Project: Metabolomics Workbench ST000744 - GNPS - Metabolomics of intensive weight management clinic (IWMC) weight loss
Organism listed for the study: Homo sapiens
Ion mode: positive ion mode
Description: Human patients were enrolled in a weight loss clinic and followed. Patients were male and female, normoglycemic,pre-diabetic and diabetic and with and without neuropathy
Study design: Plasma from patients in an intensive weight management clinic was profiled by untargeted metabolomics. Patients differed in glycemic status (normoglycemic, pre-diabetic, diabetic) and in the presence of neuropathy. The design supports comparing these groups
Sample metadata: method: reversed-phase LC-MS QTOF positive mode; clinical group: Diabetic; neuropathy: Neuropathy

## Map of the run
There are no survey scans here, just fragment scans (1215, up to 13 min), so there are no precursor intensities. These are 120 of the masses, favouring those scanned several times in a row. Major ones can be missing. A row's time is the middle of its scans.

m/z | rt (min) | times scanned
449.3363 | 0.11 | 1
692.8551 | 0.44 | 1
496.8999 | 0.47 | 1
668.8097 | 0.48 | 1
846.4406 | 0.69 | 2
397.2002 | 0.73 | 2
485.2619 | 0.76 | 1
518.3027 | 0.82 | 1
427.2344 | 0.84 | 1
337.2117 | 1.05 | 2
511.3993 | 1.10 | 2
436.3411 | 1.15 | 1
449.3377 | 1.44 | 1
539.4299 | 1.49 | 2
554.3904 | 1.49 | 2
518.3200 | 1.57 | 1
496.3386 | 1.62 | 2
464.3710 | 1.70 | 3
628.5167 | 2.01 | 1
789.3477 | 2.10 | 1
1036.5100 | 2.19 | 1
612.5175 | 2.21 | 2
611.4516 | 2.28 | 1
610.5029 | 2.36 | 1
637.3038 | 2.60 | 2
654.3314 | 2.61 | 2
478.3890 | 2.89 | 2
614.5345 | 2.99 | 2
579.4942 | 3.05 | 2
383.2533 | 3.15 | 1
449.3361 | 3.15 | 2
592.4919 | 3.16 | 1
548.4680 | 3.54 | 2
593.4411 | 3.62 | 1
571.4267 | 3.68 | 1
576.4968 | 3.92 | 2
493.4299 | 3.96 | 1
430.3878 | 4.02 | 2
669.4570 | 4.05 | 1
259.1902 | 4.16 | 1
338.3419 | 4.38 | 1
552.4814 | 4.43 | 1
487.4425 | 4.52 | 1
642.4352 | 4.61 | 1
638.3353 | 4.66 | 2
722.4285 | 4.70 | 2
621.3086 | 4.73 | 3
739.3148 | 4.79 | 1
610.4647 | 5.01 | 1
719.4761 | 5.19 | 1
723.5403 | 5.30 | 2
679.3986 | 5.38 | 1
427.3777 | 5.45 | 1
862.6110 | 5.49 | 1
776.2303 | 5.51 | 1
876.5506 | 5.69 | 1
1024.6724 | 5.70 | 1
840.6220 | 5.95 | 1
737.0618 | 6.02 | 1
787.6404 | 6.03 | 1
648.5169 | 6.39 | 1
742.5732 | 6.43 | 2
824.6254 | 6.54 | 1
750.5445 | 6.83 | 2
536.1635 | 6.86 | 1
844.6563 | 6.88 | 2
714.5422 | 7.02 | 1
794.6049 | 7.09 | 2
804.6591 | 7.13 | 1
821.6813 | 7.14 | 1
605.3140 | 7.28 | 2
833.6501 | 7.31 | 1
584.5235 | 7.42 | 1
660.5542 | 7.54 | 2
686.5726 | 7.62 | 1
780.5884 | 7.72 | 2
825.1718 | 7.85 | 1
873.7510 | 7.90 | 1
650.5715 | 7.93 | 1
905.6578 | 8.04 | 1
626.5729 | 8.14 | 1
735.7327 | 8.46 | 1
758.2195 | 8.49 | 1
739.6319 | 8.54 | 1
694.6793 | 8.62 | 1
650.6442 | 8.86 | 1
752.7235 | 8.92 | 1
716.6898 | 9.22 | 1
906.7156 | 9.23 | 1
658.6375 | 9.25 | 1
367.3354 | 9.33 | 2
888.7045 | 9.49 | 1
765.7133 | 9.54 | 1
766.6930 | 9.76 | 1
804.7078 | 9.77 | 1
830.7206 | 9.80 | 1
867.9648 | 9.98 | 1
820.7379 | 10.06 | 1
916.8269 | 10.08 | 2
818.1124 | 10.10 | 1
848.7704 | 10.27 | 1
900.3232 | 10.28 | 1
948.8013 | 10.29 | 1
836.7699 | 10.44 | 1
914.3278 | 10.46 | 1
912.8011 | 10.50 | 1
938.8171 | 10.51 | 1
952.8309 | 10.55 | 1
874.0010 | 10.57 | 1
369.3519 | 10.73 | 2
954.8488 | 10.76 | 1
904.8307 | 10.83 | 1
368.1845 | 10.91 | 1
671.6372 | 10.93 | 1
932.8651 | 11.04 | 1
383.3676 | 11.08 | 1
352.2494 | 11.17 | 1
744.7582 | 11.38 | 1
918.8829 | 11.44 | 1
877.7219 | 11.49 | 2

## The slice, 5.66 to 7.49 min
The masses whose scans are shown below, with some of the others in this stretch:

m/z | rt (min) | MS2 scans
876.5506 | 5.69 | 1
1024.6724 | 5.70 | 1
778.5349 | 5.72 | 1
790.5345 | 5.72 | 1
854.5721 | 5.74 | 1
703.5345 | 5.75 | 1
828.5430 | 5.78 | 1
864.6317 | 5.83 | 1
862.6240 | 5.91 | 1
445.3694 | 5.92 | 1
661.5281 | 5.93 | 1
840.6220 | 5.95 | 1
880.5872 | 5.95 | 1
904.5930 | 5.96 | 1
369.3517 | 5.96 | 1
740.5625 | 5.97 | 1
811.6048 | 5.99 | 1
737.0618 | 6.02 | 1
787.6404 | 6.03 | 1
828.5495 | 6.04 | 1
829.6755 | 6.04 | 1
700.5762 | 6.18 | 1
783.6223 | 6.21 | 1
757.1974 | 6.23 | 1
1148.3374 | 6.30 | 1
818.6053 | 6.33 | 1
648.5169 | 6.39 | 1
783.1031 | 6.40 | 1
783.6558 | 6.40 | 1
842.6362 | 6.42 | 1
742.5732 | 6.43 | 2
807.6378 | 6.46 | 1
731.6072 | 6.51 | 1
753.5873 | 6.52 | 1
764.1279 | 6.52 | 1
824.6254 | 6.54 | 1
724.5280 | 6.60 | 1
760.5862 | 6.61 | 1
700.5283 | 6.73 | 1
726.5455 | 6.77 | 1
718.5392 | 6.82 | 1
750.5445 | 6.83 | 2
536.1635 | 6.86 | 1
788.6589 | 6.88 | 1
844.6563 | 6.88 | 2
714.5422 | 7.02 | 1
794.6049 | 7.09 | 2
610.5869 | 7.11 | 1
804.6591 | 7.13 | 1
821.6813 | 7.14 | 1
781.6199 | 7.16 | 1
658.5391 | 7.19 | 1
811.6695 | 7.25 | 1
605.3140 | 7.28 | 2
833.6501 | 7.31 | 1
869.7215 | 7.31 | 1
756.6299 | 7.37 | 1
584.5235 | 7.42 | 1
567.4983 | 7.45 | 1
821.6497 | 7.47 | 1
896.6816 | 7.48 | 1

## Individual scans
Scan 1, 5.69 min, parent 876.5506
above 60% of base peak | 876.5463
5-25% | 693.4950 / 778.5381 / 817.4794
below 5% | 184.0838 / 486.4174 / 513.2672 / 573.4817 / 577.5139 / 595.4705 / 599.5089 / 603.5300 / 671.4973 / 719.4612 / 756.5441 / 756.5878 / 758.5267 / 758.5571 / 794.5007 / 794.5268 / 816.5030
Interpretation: Likely formula C50H80NO8P ([M+Na]+, ion C50H80NNaO8P+). This scan alone may not settle the call.
Annotated peaks: 756.5878: C48H79NNaO4+ | 817.4794: C47H71NaO8P+ | 876.5463: C50H80NNaO8P+ precursor

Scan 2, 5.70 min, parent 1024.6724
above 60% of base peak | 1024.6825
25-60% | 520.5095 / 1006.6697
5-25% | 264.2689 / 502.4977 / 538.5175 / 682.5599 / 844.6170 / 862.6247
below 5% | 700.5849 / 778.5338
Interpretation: Likely formula C52H97NO18 ([M+H]+, ion C52H98NO18+). Likely class: Sphingolipids.
Annotated peaks: 264.2689: C18H34N+ | 502.4977: C34H64NO+ | 682.5599: C40H76NO7+ | 778.5338: C40H76NO13+ | 844.6170: C46H86NO12+ | 862.6247: C46H88NO13+ | 1006.6697: C52H96NO17+ | 1024.6825: C52H98NO18+ precursor
Candidates for C52H97NO18 [M+H]+, with the chance of each: CCCCCCCCCCCCCC=CC(O)C(COC1OC(CO)C(OC2OC(CO)C(OC3OC(CO)C(O)C(O)C3O)C(O)C2O)C(O)C1O)NC(=O)CCCCCCCCCCCCCCC 0.27 | iGb3Cer d18:1/16:0, CCCCCCCCCCCCCC=CC(O)C(COC1OC(CO)C(OC2OC(CO)C(O)C(OC3OC(CO)C(O)C(O)C3O)C2O)C(O)C1O)NC(=O)CCCCCCCCCCCCCCC 0.07 | CCCCCCCCCCCCCC=CC(O)C(COC1OC(COC2OC(COC3OC(CO)C(O)C(O)C3O)C(O)C(O)C2O)C(O)C(O)C1O)NC(=O)CCCCCCCCCCCCCCC 0.04 | none of these 0.62

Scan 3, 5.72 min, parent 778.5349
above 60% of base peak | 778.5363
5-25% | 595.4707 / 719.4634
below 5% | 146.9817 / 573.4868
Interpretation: Best ion formula, uncertain: C42H78NNaO8P+.
Annotated peaks: 146.9817: C2H5NaO4P+ | 719.4634: C39H69NaO8P+ | 778.5363: C42H78NNaO8P+ precursor

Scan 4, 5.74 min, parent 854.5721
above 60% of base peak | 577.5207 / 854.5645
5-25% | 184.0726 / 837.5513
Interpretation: Elutes with scan 1, and the two masses fit one molecule, C50H80NO8P, as [M+Na]+ there and [M+H]+ here. Going by this scan only: Level 3: PI 34:1 | C43H81O13P | [M+NH4]+.
Annotated peaks: 577.5207: C37H69O4+ | 837.5513: C43H82O13P+ | 854.5645: C43H85NO13P+ precursor

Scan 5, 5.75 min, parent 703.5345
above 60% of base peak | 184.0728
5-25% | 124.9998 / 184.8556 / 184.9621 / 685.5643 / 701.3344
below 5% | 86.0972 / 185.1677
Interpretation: Tentatively the lipid SM 33:2;O3 (C38H75N2O7P, [M+H]+).
Annotated peaks: 86.0972: C5H12N+ | 124.9998: C2H6O4P+ | 184.0728: C5H15NO4P+

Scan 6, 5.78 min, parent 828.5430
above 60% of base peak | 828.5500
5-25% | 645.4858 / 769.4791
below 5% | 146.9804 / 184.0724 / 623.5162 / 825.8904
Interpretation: Likely formula C46H80NO8P ([M+Na]+, ion C46H80NNaO8P+).
Annotated peaks: 769.4791: C43H71NaO8P+ | 828.5500: C46H80NNaO8P+ precursor

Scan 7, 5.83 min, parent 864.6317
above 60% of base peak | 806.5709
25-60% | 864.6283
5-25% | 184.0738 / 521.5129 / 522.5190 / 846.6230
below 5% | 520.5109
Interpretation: Best ion formula, uncertain: C46H88NO13+. What was isolated is the M+2 isotope of that ion.

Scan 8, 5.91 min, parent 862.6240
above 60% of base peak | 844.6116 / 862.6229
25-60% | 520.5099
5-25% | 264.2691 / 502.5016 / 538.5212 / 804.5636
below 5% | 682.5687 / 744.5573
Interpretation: Tentatively the lipid Hex2Cer 34:1;O2 (C46H87NO13, [M+H]+).
Annotated peaks: 264.2691: C18H34N+ | 520.5099: C34H66NO2+ | 538.5212: C34H68NO3+ | 844.6116: C46H86NO12+ | 862.6229: C46H88NO13+ precursor

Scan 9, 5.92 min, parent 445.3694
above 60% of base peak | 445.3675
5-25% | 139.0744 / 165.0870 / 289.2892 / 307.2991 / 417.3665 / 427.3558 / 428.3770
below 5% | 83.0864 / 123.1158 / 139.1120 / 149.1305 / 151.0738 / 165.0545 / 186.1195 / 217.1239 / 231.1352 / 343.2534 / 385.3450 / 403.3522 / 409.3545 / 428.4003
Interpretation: Best ion formula, uncertain: C29H49O3+. This scan alone may not settle the call.
Annotated peaks: 83.0864: C6H11+ | 123.1158: C9H15+ | 139.0744: C8H11O2+ | 139.1120: C9H15O+ | 165.0545: C9H9O3+ | 289.2892: C21H37+ | 307.2991: C21H39O+ | 385.3450: C27H45O+ | 427.3558: C29H47O2+ | 445.3675: C29H49O3+ precursor

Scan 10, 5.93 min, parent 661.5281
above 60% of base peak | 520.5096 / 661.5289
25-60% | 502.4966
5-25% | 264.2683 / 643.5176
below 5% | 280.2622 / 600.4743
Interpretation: Likely the lipid PE-Cer 34:1;O2 (C36H73N2O6P, [M+H]+).
Annotated peaks: 264.2683: C18H34N+ | 280.2622: C18H34NO+ | 502.4966: C34H64NO+ | 520.5096: C34H66NO2+ | 600.4743: C34H67NO5P+ | 643.5176: C36H72N2O5P+ | 661.5289: C36H74N2O6P+ precursor

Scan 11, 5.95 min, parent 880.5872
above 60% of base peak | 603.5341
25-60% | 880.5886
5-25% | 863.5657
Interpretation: Likely formula C45H83O13P ([M+NH4]+, ion C45H87NO13P+).
Annotated peaks: 603.5341: C39H71O4+ | 863.5657: C45H84O13P+ | 880.5886: C45H87NO13P+ precursor

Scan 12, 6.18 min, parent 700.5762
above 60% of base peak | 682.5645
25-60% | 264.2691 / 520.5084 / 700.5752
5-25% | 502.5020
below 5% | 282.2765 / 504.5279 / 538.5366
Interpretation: Best ion formula, uncertain: C40H78NO8+. This scan alone may not settle the call.
Annotated peaks: 264.2691: C18H34N+ | 520.5084: C34H66NO2+ | 682.5645: C40H76NO7+ | 700.5752: C40H78NO8+ precursor

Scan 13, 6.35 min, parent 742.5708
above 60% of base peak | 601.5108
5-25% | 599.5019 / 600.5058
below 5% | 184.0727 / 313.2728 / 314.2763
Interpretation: Best ion formula, uncertain: C42H81NO7P+. This scan alone may not settle the call.
Annotated peaks: 184.0727: C5H15NO4P+ | 599.5019: C39H67O4+

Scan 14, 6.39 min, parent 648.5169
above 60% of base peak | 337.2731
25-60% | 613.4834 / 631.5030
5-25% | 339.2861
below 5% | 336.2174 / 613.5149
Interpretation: Best ion formula, uncertain: C39H70NO6+.
Annotated peaks: 337.2731: C21H37O3+ | 613.4834: C39H65O5+

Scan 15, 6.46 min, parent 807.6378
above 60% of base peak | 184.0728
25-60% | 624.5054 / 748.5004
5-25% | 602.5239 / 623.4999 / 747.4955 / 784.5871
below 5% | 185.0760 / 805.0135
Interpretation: Tentatively the lipid SM 42:5;O2 (C47H87N2O6P, [M+H]+).
Annotated peaks: 184.0728: C5H15NO4P+ | 602.5239: C35H73NO4P+

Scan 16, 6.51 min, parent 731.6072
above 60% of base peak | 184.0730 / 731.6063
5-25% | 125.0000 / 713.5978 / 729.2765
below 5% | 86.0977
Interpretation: Fragments are those of a sphingomyelin. Mass fits SM 36:1;O2, C41H83N2O6P, as [M+H]+.
Annotated peaks: 125.0000: C2H6O4P+ | 184.0730: C5H15NO4P+ | 713.5978: C41H82N2O5P+ | 731.6063: C41H84N2O6P+ precursor

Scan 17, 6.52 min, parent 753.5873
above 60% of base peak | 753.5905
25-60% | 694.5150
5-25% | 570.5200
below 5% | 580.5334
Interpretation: Comes out with scan 16, and together they fit one molecule, C41H83N2O6P, as [M+H]+ there and [M+Na]+ here. The ion is then C41H83N2NaO6P+.
Annotated peaks: 694.5150: C38H74NNaO6P+ | 753.5905: C41H83N2NaO6P+ precursor

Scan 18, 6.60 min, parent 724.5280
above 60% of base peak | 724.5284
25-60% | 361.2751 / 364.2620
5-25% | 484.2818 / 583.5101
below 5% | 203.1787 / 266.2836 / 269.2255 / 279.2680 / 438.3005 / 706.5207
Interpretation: Tentatively the lipid PE O-36:5 (C41H74NO7P, [M+H]+).
Annotated peaks: 203.1787: C15H23+ | 266.2836: C18H36N+ | 279.2680: C19H35O+ | 361.2751: C23H37O3+ | 484.2818: C25H43NO6P+ | 583.5101: C39H67O3+ | 706.5207: C41H73NO6P+ | 724.5284: C41H75NO7P+ precursor

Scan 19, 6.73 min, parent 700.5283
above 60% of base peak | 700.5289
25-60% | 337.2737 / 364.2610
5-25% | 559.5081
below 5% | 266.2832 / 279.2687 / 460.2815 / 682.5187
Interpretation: Tentatively the lipid PE O-34:3 (C39H74NO7P, [M+H]+).
Annotated peaks: 337.2737: C21H37O3+ | 460.2815: C23H43NO6P+ | 559.5081: C37H67O3+ | 700.5289: C39H75NO7P+ precursor

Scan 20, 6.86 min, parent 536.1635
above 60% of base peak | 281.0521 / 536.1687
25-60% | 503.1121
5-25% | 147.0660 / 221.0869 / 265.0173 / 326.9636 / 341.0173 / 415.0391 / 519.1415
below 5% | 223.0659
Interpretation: Likely siloxane background ion.

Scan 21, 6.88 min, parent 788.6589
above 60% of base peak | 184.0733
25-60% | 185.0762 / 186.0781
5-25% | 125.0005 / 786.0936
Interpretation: [M+H]+ of PC O-37:1, C45H90NO7P.

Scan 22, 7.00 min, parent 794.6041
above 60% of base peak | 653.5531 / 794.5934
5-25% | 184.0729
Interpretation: Likely formula C46H84NO7P ([M+H]+, ion C46H85NO7P+).
Annotated peaks: 184.0729: C5H15NO4P+ | 653.5531: C43H73O4+

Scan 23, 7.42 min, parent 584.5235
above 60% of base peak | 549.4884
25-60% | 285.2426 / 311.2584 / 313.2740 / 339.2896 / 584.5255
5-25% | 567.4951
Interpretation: [M+NH4]+ of DG 32:1, C35H66O5 (rule-based lipid annotation). Sum composition; the individual chains are not resolved.
Annotated peaks: 285.2426: C17H33O3+ | 311.2584: C19H35O3+ | 313.2740: C19H37O3+ | 339.2896: C21H39O3+ | 549.4884: C35H65O4+ | 567.4951: C35H67O5+ | 584.5255: C35H70NO5+ precursor

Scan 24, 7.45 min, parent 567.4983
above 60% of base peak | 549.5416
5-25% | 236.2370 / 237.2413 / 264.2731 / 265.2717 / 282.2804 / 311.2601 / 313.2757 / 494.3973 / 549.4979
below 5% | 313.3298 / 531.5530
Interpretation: Appears at about the same time as scan 23, and together they fit one molecule, C35H66O5, as [M+NH4]+ there and [M+H]+ here. The ion is then C35H67O5+.

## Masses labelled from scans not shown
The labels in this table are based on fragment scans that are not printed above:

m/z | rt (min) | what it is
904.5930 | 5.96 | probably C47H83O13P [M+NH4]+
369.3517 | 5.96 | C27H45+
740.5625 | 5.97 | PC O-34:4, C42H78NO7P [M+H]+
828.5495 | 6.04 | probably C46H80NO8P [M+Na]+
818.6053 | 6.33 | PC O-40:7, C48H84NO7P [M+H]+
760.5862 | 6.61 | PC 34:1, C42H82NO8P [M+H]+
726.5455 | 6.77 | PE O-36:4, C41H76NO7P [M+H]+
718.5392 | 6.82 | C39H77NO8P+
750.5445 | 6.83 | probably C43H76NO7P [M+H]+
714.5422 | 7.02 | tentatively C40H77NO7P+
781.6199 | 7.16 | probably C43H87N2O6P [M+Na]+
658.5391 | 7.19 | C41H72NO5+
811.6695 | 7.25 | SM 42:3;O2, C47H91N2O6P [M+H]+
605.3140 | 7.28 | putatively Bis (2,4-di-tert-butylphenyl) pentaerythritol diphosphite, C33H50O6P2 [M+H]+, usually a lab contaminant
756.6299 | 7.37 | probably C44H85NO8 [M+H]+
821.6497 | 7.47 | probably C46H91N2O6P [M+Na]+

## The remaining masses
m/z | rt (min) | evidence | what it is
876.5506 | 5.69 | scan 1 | probably C50H80NO8P [M+Na]+
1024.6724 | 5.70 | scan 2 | probably C52H97NO18 [M+H]+
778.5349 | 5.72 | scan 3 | tentatively C42H78NNaO8P+
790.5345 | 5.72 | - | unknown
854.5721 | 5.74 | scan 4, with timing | PI 34:1, C43H81O13P [M+NH4]+, though it may just be [M+H]+ of the molecule that gives 876.5506 (C50H80NO8P)
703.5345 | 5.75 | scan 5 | tentatively SM 33:2;O3, C38H75N2O7P [M+H]+
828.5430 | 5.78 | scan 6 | probably C46H80NO8P [M+Na]+
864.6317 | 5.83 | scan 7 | perhaps an isotope peak of C46H88NO13+
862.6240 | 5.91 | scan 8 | tentatively Hex2Cer 34:1;O2, C46H87NO13 [M+H]+
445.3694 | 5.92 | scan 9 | tentatively C29H49O3+
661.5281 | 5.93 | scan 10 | likely PE-Cer 34:1;O2, C36H73N2O6P [M+H]+
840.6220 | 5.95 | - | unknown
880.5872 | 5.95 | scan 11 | probably C45H83O13P [M+NH4]+
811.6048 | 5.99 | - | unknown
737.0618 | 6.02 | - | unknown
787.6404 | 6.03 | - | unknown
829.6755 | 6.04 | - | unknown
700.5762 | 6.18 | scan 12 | tentatively C40H78NO8+
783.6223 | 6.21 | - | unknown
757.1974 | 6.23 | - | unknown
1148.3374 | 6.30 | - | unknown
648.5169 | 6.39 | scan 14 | tentatively C39H70NO6+
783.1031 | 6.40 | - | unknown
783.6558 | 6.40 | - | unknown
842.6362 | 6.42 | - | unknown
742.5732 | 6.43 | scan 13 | tentatively C42H81NO7P+
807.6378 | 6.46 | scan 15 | tentatively SM 42:5;O2, C47H87N2O6P [M+H]+
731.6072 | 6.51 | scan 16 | SM 36:1;O2, C41H83N2O6P [M+H]+
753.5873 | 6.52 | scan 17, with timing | probably [M+Na]+ of the molecule that gives 731.6072 (SM 36:1;O2)
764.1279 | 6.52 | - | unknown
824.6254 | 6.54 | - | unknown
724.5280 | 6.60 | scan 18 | tentatively PE O-36:5, C41H74NO7P [M+H]+
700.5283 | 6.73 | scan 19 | tentatively PE O-34:3, C39H74NO7P [M+H]+
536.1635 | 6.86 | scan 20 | probably a siloxane background ion
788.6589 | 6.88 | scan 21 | likely PC O-37:1, C45H90NO7P [M+H]+
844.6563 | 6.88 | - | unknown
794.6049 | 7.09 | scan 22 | probably C46H84NO7P [M+H]+
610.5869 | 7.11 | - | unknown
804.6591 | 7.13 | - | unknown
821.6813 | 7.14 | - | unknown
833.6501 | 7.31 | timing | probably [M+Na]+ of the molecule that gives 811.6695 (SM 42:3;O2)
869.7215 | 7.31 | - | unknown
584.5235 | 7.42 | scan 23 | DG 32:1, C35H66O5 [M+NH4]+
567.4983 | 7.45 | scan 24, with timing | probably [M+H]+ of the molecule that gives 584.5235 (DG 32:1)
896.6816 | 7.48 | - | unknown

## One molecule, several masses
- At 6.51 min, 2 masses probably come from one molecule, SM 36:1;O2 (C41H83N2O6P): 731.6072 [M+H]+ and 753.5873 [M+Na]+.
- At 7.25 min, 2 masses probably come from one molecule, SM 42:3;O2 (C47H91N2O6P): 811.6695 [M+H]+ and 833.6501 [M+Na]+.
- At 7.42 min, 2 masses probably come from one molecule, DG 32:1 (C35H66O5): 584.5235 [M+NH4]+ and 567.4983 [M+H]+.